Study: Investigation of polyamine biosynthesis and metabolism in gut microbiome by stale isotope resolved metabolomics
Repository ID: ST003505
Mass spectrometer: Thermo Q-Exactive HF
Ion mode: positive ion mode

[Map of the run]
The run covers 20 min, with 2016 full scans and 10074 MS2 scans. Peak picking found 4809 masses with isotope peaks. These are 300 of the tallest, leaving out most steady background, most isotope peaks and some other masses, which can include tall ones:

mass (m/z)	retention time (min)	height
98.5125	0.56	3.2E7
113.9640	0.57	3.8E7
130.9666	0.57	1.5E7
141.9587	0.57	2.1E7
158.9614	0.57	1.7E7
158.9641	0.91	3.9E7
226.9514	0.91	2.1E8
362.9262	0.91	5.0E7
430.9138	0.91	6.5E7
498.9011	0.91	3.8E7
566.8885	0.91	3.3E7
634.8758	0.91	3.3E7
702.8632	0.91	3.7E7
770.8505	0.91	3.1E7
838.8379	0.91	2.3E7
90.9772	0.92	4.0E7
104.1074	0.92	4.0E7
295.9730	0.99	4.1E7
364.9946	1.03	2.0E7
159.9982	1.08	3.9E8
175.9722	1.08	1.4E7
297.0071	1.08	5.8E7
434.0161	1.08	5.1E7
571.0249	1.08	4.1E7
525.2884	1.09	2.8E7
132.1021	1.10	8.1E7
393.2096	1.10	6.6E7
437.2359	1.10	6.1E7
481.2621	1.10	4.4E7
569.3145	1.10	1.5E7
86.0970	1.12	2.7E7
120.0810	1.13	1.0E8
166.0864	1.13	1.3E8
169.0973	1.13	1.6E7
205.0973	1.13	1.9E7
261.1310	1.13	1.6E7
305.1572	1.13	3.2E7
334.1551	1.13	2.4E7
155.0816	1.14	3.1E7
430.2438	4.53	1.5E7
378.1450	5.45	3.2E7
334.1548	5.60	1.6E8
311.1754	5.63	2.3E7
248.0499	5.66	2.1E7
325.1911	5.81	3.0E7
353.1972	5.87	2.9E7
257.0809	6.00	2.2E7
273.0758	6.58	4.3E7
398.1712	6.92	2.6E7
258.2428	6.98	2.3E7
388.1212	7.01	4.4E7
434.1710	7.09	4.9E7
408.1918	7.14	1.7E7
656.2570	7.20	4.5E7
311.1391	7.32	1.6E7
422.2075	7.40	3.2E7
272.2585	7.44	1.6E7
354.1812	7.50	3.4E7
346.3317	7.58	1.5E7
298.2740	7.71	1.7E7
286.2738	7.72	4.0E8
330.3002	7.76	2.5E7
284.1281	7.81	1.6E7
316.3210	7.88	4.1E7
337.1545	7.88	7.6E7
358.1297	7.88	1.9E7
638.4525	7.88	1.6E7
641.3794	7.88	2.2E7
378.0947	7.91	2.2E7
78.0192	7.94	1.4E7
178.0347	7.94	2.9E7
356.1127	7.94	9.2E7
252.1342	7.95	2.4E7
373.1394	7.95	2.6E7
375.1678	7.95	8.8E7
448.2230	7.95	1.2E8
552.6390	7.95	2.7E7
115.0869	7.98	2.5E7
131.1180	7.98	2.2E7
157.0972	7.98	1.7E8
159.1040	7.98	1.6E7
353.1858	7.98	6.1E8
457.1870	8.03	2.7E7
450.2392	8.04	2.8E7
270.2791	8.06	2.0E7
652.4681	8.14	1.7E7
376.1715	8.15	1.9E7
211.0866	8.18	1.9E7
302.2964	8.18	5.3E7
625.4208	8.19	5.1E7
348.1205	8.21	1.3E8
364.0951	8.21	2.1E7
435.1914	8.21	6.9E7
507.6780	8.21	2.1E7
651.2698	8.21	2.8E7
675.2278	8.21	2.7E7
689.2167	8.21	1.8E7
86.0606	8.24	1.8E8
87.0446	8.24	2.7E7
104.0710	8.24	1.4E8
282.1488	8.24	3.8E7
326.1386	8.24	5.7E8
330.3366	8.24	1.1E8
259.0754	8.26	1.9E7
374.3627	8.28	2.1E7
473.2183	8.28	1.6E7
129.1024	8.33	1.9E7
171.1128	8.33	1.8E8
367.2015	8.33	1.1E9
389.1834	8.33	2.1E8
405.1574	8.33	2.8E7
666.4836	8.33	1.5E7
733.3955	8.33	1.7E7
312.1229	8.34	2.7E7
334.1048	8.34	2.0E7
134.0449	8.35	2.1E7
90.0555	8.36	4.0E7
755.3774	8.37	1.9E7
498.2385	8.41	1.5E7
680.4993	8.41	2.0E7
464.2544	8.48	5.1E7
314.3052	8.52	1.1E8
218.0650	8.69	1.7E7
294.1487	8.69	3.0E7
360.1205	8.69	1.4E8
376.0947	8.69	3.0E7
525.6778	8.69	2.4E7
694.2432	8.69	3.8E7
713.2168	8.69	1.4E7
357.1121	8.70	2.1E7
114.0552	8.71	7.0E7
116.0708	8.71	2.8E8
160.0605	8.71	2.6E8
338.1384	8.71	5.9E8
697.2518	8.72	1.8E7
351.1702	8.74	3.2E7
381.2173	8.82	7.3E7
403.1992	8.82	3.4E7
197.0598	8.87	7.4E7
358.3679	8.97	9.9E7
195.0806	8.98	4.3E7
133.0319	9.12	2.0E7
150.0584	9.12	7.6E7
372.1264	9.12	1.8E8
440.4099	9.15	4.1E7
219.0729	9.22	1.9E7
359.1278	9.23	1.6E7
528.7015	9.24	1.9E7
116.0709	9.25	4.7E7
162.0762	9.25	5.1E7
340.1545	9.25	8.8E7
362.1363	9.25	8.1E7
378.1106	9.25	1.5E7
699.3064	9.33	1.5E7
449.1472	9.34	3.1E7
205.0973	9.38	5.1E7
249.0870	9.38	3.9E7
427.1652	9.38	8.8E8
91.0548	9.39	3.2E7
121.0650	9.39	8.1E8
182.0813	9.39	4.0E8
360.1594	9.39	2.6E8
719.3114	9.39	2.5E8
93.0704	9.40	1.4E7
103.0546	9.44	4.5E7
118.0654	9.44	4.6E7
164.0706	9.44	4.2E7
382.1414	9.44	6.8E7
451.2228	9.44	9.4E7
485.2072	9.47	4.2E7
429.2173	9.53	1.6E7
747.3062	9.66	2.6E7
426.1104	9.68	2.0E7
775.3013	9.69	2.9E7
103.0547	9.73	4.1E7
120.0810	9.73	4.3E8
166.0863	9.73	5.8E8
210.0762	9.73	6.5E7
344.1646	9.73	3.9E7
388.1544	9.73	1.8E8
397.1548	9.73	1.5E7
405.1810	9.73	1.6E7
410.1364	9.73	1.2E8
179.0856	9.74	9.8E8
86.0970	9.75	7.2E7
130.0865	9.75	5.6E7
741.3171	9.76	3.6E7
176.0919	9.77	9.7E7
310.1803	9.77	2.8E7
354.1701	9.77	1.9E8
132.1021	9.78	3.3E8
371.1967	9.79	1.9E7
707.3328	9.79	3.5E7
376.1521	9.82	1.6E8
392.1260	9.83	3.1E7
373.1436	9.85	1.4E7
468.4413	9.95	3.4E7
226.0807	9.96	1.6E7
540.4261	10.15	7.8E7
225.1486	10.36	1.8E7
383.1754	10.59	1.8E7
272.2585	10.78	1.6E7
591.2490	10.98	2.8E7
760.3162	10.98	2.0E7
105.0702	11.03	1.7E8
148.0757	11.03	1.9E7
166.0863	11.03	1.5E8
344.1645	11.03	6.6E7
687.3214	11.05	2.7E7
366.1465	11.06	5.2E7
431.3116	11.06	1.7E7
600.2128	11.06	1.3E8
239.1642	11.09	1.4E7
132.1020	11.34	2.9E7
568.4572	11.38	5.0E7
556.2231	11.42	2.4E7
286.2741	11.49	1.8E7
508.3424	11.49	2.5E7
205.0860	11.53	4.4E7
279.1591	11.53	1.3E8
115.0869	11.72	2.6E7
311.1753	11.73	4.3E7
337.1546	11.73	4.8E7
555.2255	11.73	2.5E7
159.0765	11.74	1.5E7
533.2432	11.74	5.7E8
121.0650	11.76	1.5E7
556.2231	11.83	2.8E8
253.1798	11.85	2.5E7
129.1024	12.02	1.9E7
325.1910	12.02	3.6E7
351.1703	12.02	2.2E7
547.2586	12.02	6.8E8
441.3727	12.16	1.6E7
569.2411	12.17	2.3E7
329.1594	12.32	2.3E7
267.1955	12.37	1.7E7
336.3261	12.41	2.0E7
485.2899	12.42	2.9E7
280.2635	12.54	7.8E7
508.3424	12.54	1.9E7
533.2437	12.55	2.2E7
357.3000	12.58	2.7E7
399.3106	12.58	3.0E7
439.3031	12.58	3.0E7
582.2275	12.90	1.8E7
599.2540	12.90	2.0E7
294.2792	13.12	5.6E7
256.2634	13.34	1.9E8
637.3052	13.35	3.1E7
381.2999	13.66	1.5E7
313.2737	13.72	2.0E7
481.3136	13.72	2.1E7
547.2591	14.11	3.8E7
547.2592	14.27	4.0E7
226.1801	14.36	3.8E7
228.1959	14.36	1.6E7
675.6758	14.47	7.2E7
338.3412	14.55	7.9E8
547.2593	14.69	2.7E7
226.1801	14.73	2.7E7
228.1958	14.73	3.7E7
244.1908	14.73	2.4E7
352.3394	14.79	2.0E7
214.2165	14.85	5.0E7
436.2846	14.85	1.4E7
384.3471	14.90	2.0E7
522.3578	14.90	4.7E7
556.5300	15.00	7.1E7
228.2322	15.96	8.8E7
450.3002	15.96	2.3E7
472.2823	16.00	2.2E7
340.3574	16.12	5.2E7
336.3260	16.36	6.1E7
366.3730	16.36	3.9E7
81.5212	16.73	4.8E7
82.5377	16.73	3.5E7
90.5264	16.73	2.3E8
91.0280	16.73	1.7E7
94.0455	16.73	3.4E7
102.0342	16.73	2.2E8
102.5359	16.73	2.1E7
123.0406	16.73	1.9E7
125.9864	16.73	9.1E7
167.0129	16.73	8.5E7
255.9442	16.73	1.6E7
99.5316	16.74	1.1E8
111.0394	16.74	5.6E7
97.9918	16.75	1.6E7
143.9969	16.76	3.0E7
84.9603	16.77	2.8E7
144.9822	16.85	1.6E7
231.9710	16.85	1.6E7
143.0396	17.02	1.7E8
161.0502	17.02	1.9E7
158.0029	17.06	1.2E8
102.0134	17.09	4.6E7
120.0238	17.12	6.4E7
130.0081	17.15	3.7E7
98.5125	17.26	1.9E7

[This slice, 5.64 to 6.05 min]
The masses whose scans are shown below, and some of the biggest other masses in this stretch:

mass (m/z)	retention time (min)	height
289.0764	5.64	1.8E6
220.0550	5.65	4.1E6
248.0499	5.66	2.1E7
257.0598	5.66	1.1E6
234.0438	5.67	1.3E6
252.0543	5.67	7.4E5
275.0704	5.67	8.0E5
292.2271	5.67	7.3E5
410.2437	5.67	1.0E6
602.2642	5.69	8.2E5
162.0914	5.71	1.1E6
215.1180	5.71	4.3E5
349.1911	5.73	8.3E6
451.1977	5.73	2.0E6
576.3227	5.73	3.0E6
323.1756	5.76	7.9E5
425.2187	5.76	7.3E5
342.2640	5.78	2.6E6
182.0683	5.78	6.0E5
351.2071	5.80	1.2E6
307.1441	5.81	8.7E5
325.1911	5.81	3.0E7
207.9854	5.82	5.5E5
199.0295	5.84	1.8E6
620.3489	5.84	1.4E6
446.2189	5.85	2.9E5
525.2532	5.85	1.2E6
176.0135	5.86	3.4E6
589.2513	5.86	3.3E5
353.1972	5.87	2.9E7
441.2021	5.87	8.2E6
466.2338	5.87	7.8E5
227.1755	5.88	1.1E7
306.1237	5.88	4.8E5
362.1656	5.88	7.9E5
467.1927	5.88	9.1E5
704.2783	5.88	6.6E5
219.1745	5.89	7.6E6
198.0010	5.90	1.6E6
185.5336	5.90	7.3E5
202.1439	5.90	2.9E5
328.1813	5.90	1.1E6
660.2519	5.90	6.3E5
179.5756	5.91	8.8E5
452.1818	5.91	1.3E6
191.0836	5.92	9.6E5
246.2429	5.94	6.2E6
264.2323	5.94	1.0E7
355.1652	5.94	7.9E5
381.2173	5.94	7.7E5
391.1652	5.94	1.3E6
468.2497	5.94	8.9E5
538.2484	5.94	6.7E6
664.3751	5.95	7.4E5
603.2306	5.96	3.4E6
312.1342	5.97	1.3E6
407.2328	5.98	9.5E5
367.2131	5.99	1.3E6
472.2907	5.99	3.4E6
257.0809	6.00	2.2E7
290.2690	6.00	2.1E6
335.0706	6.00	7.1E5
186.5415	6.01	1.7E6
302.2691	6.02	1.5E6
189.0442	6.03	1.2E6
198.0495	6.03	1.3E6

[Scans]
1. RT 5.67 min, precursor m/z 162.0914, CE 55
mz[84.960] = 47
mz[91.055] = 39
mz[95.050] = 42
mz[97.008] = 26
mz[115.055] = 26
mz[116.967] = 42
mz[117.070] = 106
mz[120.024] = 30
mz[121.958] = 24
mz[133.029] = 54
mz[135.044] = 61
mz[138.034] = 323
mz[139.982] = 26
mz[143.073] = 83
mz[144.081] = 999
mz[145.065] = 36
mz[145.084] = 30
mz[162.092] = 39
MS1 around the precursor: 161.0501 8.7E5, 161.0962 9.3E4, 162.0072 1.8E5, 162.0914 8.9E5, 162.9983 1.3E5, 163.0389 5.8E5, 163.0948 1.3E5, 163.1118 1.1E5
Ion C10H12NO+, likely [M+H]+ of C10H11NO; structure open.
Annotated peaks:
- 95.050: C6H7O+ loss of C4H5N
- 117.070: C9H9+ loss of CH3NO
- 144.081: C10H10N+ loss of H2O
- 162.092: C10H12NO+ (precursor)
Chance of each structure for C10H11NO [M+H]+:
- Indole-3-ethanol, OCCc1c[nH]c2ccccc12 (10%)
- Dereplicator Identification - Pediculine, CC1C=C(CO)c2ccncc21 (6%)
- none of these (84%)

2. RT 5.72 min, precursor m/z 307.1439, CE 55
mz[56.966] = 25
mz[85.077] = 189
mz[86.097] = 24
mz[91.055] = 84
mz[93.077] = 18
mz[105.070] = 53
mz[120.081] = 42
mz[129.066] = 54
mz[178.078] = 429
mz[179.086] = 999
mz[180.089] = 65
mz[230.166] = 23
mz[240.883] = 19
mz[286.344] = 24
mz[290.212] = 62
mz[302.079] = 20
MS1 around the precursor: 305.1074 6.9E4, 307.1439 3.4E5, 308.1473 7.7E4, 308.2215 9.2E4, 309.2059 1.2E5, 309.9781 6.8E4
Ion C19H19N2O2+, likely [M+H]+ of C19H18N2O2; structure open. Class: Fluorenes.
Annotated peaks:
- 85.077: C4H9N2+
- 91.055: C7H7+
- 105.070: C8H9+
- 120.081: C8H10N+
- 129.066: C5H9N2O2+
- 178.078: C14H10+•
- 179.086: C14H11+
Chance of each structure for C19H18N2O2 [M+H]+:
- 9H-fluoren-9-ylmethyl N-(2-cyanoethyl)-N-methylcarbamate, CN(CCC#N)C(=O)OCC1c2ccccc2-c2ccccc21 (11%)
- N#CCCCNC(=O)OCC1c2ccccc2-c2ccccc21 (in silico) (4%)
- none of these (85%)

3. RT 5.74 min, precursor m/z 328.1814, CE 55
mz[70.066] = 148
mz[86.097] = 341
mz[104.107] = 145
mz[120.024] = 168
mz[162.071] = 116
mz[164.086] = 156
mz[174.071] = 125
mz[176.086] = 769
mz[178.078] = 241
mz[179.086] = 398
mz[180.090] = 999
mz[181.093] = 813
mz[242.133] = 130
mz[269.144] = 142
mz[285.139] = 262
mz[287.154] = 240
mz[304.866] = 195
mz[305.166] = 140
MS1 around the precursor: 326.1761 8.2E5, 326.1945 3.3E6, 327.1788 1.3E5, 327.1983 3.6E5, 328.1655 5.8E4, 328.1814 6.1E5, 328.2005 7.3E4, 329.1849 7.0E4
Low-mass fragments fit 104.107 C5H14NO+, 86.097 C5H12N+, 70.066 C4H8N+. Commonly read as 86.097 (leucine or isoleucine immonium), though other structures fit.

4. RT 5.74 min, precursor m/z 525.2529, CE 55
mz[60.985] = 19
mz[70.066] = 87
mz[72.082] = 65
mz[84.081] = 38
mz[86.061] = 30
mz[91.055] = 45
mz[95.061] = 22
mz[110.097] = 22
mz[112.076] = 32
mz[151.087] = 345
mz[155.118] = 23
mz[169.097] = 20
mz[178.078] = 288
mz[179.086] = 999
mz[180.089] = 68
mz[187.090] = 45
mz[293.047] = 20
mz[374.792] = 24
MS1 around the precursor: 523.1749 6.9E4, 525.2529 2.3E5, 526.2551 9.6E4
Low-mass fragments fit 72.082 C4H10N+, 70.066 C4H8N+.

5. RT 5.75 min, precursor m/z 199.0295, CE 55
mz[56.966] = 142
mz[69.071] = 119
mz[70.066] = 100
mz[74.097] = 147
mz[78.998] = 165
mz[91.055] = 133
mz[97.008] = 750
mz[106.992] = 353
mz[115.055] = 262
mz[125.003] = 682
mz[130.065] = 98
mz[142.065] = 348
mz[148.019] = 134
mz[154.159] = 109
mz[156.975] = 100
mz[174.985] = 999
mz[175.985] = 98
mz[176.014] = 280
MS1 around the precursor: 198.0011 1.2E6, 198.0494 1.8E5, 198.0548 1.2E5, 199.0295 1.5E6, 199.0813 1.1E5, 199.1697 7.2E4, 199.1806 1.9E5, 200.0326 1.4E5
Low-mass fragments fit 91.055 C7H7+.

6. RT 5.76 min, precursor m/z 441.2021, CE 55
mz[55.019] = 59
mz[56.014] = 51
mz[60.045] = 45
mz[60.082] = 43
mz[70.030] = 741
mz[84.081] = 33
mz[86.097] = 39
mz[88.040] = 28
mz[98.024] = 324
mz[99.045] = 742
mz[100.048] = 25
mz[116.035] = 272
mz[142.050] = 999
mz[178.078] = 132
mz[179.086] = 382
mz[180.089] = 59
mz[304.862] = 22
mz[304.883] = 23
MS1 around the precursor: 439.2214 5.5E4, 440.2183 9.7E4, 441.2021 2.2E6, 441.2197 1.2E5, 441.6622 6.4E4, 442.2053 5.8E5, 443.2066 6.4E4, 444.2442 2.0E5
Tentative composition C24H29N2O6+.
Annotated peaks:
- 55.019: C3H3O+
- 56.014: C2H2NO+
- 60.045: C2H6NO+
- 60.082: C3H10N+
- 70.030: C3H4NO+
- 98.024: C4H4NO2+
- 99.045: C5H7O2+
- 116.035: C4H6NO3+
- 142.050: C6H8NO3+
- 178.078: C14H10+•
- 179.086: C14H11+
Chance of each structure for C24H29N2O6 [M]+:
- C[N+](C)(C)CCOC(=O)CCNC(=O)OC(=O)OCC1c2ccccc2-c2ccccc21 (in silico) (15%)
- none of these (85%)

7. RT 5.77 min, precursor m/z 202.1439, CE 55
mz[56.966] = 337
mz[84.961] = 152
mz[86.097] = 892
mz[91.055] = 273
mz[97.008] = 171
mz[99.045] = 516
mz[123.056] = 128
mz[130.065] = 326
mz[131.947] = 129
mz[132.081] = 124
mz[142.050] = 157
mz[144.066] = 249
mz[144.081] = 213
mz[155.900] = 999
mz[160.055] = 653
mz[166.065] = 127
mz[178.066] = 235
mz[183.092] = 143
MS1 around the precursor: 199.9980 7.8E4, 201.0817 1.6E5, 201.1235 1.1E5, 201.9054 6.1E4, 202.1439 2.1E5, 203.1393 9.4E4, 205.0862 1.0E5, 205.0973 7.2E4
Tentative composition C10H20NO3+. Much of the strong signal is not assigned to this ion.

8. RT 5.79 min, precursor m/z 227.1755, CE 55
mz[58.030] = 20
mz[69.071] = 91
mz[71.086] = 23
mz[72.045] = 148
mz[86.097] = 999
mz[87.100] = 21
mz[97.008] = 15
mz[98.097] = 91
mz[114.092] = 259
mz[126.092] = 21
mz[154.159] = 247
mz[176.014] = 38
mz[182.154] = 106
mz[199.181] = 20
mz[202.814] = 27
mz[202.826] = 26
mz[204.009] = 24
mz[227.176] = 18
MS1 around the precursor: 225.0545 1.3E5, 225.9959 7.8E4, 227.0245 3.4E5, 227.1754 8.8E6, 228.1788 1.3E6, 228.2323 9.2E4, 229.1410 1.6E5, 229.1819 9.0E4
Ion formula C12H23N2O2+; adduct and structure open.
Annotated peaks:
- 69.071: C5H9+
- 72.045: C3H6NO+
- 86.097: C5H12N+
- 98.097: C6H12N+
- 114.092: C6H12NO+
- 154.159: C10H20N+ loss of C2H3NO2
- 182.154: C11H20NO+ loss of CH3NO
- 227.176: C12H23N2O2+ (precursor)

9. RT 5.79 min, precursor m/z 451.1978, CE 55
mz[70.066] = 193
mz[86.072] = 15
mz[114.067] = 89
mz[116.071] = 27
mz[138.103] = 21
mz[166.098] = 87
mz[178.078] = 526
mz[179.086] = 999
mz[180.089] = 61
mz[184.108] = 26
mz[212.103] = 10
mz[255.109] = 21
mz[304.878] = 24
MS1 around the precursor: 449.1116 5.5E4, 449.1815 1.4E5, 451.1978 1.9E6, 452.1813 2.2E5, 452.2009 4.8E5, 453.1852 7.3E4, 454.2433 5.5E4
Tentative composition C24H27N4O5+. Class: Fluorenes.
Annotated peaks:
- 70.066: C4H8N+
- 114.067: C4H8N3O+
- 166.098: C8H12N3O+
- 178.078: C14H10+•
- 179.086: C14H11+

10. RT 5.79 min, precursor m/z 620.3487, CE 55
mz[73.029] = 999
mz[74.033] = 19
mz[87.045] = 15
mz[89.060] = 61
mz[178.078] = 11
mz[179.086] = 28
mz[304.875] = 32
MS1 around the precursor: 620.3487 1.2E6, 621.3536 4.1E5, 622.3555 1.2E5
Ranked ion formulas (unconfirmed): C26H54NO15+, score 0.59; C39H46N3O4+, score 0.18. The first would be C26H50O15 as [M+NH4]+. Under C26H54NO15+: fragment formulas: 89.060 C4H9O2+, 73.029 C3H5O2+.

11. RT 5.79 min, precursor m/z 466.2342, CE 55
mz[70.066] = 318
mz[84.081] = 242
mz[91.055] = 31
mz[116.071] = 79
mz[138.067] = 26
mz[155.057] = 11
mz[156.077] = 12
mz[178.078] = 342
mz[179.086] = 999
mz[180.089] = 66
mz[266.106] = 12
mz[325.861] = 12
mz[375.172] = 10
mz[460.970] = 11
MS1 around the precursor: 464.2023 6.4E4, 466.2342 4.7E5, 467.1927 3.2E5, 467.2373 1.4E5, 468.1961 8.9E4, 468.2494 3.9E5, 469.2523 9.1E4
Ion formula C26H32N3O5+; adduct and structure open.
Annotated peaks:
- 70.066: C4H8N+
- 84.081: C5H10N+
- 116.071: C5H10NO2+
- 178.078: C14H10+•
- 179.086: C14H11+

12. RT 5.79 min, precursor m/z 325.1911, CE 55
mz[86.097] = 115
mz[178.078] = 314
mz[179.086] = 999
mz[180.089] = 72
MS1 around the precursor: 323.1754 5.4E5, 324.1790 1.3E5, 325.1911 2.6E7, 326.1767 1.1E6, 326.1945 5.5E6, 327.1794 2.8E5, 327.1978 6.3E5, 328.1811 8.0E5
Ion formula C20H25N2O2+; adduct and structure open. Class: Fluorenes.
Annotated peaks:
- 86.097: C5H12N+
- 178.078: C14H10+•
- 179.086: C14H11+

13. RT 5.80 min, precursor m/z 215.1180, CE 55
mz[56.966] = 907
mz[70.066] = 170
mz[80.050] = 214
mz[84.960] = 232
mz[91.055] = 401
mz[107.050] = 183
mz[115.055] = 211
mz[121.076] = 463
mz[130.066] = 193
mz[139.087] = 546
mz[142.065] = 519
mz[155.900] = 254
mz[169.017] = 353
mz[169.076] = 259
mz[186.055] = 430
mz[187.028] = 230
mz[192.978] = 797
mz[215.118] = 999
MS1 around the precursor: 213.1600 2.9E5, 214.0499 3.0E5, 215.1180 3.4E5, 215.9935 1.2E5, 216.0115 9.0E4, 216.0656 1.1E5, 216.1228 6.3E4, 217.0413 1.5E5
Tentative composition C13H15N2O+. A better scan would help confirm this.

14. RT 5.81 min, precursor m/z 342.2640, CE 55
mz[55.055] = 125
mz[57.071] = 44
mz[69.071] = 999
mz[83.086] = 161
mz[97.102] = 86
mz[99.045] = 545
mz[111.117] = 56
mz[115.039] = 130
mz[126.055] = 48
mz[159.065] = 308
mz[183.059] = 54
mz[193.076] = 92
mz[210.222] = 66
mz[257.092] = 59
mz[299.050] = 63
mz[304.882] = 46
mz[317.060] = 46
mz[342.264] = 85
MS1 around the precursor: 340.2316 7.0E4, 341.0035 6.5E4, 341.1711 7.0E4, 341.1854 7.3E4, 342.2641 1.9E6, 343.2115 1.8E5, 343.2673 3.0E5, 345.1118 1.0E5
Tentative composition C19H36NO4+.
Annotated peaks:
- 55.055: C4H7+
- 57.071: C4H9+
- 69.071: C5H9+
- 83.086: C6H11+
- 97.102: C7H13+
- 99.045: C5H7O2+
- 111.117: C8H15+
- 115.039: C5H7O3+
- 126.055: C6H8NO2+
- 159.065: C7H11O4+
- 210.222: C14H28N+
- 342.264: C19H36NO4+ (precursor)

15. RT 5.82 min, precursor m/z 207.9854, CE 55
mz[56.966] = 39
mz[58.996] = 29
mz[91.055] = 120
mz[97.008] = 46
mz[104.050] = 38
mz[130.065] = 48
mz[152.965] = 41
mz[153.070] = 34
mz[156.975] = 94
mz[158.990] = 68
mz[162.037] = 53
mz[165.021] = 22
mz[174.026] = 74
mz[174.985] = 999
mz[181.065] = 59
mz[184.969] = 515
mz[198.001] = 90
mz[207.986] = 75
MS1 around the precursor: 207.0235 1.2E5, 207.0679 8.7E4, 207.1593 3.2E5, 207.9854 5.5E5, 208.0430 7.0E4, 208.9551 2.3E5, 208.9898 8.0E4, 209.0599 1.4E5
Likely inorganic or metal-containing ion.

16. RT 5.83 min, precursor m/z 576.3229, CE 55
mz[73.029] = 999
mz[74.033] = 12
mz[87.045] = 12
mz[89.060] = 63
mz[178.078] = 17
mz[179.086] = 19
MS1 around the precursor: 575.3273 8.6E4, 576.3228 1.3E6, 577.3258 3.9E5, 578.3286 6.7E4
Ranked ion formulas (unconfirmed): C24H50NO14+, score 0.71. The first would be C24H46O14 as [M+NH4]+. Under C24H50NO14+: peaks explained: 89.060 C4H9O2+, 73.029 C3H5O2+.

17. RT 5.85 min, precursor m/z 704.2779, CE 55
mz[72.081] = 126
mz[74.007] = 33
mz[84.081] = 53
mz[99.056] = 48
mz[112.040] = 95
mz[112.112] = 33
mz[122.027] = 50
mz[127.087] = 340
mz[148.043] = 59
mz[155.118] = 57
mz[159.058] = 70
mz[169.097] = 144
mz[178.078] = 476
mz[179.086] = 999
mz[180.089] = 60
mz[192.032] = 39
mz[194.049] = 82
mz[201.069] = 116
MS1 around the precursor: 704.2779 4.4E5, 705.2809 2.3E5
Low-mass fragments fit 127.087 C6H11N2O+, 112.040 C5H6NO2+, 84.081 C5H10N+, 72.081 C4H10N+.

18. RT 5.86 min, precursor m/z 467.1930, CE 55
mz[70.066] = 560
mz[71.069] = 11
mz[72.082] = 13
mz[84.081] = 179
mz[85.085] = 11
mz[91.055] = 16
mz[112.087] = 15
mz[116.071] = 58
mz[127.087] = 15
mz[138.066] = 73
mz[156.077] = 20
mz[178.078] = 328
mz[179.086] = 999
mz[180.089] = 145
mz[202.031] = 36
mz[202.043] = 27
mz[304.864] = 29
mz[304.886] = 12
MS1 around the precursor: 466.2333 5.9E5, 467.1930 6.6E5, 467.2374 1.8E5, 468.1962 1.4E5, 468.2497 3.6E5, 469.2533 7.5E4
Low-mass fragments fit 138.066 C6H8N3O+, 116.071 C5H10NO2+, 84.081 C5H10N+, 70.066 C4H8N+. Commonly read as 84.081 (lysine or pipecolate immonium), 70.066 (proline immonium), though other structures fit.

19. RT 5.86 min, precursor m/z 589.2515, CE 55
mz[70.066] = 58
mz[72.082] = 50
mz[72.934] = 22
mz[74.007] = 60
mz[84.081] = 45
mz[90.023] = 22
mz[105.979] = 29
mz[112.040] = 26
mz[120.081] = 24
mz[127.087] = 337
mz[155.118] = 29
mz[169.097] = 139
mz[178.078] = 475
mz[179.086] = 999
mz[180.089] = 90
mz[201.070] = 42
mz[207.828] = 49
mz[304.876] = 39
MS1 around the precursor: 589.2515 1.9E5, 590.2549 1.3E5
Low-mass fragments fit 127.087 C6H11N2O+, 70.066 C4H8N+.

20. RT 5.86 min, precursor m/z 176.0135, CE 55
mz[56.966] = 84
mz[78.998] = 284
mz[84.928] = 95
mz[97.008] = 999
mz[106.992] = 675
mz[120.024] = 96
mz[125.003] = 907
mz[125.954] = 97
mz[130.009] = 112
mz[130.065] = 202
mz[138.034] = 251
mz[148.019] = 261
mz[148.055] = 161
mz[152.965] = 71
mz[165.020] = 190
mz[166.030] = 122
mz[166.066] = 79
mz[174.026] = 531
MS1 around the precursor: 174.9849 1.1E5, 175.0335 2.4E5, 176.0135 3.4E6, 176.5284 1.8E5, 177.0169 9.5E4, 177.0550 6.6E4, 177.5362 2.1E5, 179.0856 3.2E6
Neutral losses: CO to 148.019, CH2O2 to 130.009.

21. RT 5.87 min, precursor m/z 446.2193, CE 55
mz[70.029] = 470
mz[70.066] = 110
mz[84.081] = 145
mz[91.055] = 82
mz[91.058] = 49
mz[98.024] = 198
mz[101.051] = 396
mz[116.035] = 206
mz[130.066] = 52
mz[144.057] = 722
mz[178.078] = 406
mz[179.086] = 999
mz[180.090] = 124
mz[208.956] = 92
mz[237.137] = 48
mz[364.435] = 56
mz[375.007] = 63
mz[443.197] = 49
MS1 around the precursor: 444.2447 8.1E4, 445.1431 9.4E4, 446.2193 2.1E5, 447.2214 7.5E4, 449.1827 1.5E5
Low-mass fragments fit 144.057 C8H6N3+, 130.066 C9H8N+, 116.035 C4H6NO3+, 98.024 C4H4NO2+, 91.055 C7H7+, 84.081 C5H10N+, 70.066 C4H8N+, 70.029 C3H4NO+.

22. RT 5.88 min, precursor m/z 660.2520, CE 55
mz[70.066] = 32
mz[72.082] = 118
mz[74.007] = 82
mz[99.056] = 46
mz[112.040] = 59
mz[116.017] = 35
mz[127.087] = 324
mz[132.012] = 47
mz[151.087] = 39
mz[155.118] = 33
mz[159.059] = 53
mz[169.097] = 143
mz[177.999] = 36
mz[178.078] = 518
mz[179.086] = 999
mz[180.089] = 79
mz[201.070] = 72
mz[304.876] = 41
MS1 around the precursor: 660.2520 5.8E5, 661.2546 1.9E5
Low-mass fragments fit 127.087 C6H11N2O+, 112.040 C5H6NO2+, 72.082 C4H10N+.

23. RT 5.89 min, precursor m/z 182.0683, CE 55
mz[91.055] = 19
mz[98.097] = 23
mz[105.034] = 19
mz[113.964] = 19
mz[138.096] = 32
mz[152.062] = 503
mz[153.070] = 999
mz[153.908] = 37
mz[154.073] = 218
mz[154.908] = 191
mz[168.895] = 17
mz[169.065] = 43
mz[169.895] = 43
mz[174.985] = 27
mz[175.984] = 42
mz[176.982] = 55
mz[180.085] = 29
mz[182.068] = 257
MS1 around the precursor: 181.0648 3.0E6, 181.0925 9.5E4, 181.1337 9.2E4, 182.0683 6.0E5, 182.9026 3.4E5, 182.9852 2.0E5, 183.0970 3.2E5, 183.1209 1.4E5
[M+H]+ of C13H8O; best candidate, uncertain: Fluorenone, O=C1c2ccccc2-c2ccccc21. The selected precursor is its M+1 isotope peak.

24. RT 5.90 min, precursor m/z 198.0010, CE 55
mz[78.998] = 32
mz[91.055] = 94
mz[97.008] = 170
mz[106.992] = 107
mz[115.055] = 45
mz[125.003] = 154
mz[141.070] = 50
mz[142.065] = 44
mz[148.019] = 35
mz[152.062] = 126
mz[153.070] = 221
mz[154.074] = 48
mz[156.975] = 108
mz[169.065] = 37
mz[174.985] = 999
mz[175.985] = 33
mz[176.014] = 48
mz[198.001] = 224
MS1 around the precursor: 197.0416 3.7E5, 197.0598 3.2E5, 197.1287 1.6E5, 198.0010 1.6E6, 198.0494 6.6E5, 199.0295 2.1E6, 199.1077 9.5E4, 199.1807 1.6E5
Probably not a sample metabolite as such: calcium adduct ion, CaC5H8N3OS+.

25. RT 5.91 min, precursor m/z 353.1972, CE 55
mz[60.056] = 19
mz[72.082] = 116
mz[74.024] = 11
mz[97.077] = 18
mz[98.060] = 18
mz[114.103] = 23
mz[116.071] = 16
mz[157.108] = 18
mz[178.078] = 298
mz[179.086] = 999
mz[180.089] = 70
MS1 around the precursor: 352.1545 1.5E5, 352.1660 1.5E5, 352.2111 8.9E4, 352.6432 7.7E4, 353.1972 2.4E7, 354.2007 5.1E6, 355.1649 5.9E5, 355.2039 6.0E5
Ion C20H25N4O2+, likely [M+H]+ of C20H24N4O2; structure open.
Annotated peaks:
- 72.082: C4H10N+
- 178.078: C14H10+•
- 179.086: C14H11+
Chance of each structure for C20H24N4O2 [M+H]+:
- N=C(N)NCCCCNC(=O)OCC1c2ccccc2-c2ccccc21 (in silico) (22%)
- none of these (78%)

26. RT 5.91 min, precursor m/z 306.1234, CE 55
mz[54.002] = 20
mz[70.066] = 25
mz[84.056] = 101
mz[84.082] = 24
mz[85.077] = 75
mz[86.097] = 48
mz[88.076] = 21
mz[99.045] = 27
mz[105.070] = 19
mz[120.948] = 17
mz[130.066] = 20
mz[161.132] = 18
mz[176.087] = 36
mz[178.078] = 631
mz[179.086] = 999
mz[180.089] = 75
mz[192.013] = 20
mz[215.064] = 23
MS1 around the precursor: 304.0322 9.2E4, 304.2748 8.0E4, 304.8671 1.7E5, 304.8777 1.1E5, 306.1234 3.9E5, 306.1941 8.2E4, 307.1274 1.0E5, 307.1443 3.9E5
Low-mass fragments fit 85.077 C4H9N2+, 84.056 C3H6N3+. Ranked ion formulas (unconfirmed): C10H20N5O4S+, score 0.34.

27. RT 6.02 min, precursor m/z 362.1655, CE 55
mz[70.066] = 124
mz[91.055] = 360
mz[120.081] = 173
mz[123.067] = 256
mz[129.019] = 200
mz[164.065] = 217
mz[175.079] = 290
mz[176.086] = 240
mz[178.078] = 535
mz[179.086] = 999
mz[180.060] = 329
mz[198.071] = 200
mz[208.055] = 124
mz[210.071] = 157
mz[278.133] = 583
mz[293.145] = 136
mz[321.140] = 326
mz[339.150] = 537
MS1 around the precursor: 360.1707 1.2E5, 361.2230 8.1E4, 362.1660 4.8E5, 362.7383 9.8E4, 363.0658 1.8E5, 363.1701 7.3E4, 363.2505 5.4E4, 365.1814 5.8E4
Low-mass fragments fit 123.067 C5H7N4+, 120.081 C8H10N+, 91.055 C7H7+. Commonly read as 120.081 (phenylalanine immonium), 91.055 (benzyl or tropylium), though other structures fit.

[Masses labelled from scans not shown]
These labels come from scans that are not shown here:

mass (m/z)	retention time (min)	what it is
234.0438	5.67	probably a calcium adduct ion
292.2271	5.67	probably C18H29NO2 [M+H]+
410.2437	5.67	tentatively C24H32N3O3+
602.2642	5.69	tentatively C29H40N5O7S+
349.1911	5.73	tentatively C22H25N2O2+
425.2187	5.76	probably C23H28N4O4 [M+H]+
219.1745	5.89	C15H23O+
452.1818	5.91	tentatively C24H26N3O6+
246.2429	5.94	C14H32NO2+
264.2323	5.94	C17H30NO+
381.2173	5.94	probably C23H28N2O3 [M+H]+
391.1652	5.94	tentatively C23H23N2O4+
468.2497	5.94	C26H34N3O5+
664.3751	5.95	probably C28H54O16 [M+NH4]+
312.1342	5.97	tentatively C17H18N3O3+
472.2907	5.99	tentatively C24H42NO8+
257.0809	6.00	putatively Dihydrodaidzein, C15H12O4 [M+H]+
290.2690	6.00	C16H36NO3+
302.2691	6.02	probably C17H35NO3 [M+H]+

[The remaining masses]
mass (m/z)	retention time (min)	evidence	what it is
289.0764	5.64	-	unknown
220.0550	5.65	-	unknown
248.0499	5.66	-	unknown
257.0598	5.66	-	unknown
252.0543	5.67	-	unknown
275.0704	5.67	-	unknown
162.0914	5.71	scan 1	probably C10H11NO [M+H]+
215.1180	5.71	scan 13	tentatively C13H15N2O+
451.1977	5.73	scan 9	tentatively C24H27N4O5+
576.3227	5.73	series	likely an ethoxylated polymer, one of a series 44.026 Da apart in neutral mass
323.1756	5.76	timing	probably [2M+H]+ of the molecule that gives 162.0914 (C10H11NO)
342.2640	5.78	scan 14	tentatively C19H36NO4+
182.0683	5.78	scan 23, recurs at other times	perhaps an isotope peak of C13H9O+ (perhaps background, or a peak's tail)
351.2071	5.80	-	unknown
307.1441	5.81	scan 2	probably C19H18N2O2 [M+H]+
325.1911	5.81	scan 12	C20H25N2O2+
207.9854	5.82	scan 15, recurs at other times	probably an inorganic or metal-containing ion (perhaps background, or a peak's tail)
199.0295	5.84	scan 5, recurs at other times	unknown (perhaps background, or a peak's tail)
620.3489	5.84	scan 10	unknown
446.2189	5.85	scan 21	unknown
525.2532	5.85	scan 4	unknown
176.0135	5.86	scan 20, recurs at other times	unknown (perhaps background, or a peak's tail)
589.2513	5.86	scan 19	unknown
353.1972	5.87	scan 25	probably C20H24N4O2 [M+H]+
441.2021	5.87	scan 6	tentatively C24H29N2O6+
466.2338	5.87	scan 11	C26H32N3O5+
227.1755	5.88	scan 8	C12H23N2O2+
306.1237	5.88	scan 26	unknown
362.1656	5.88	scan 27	unknown
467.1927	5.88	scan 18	unknown
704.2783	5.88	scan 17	unknown
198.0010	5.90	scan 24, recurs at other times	probably a calcium adduct ion (perhaps background, or a peak's tail)
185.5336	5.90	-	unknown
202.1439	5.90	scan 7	tentatively C10H20NO3+ (the spectrum may be mixed)
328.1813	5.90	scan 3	unknown
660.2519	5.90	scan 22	unknown
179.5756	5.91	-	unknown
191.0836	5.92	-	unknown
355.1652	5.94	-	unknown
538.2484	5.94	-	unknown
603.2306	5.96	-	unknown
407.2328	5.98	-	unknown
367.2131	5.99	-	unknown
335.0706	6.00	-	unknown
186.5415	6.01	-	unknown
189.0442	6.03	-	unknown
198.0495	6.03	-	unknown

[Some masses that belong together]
- At 5.71 min, 2 masses probably come from one molecule, C10H11NO: 162.0914 [M+H]+ and 323.1756 [2M+H]+.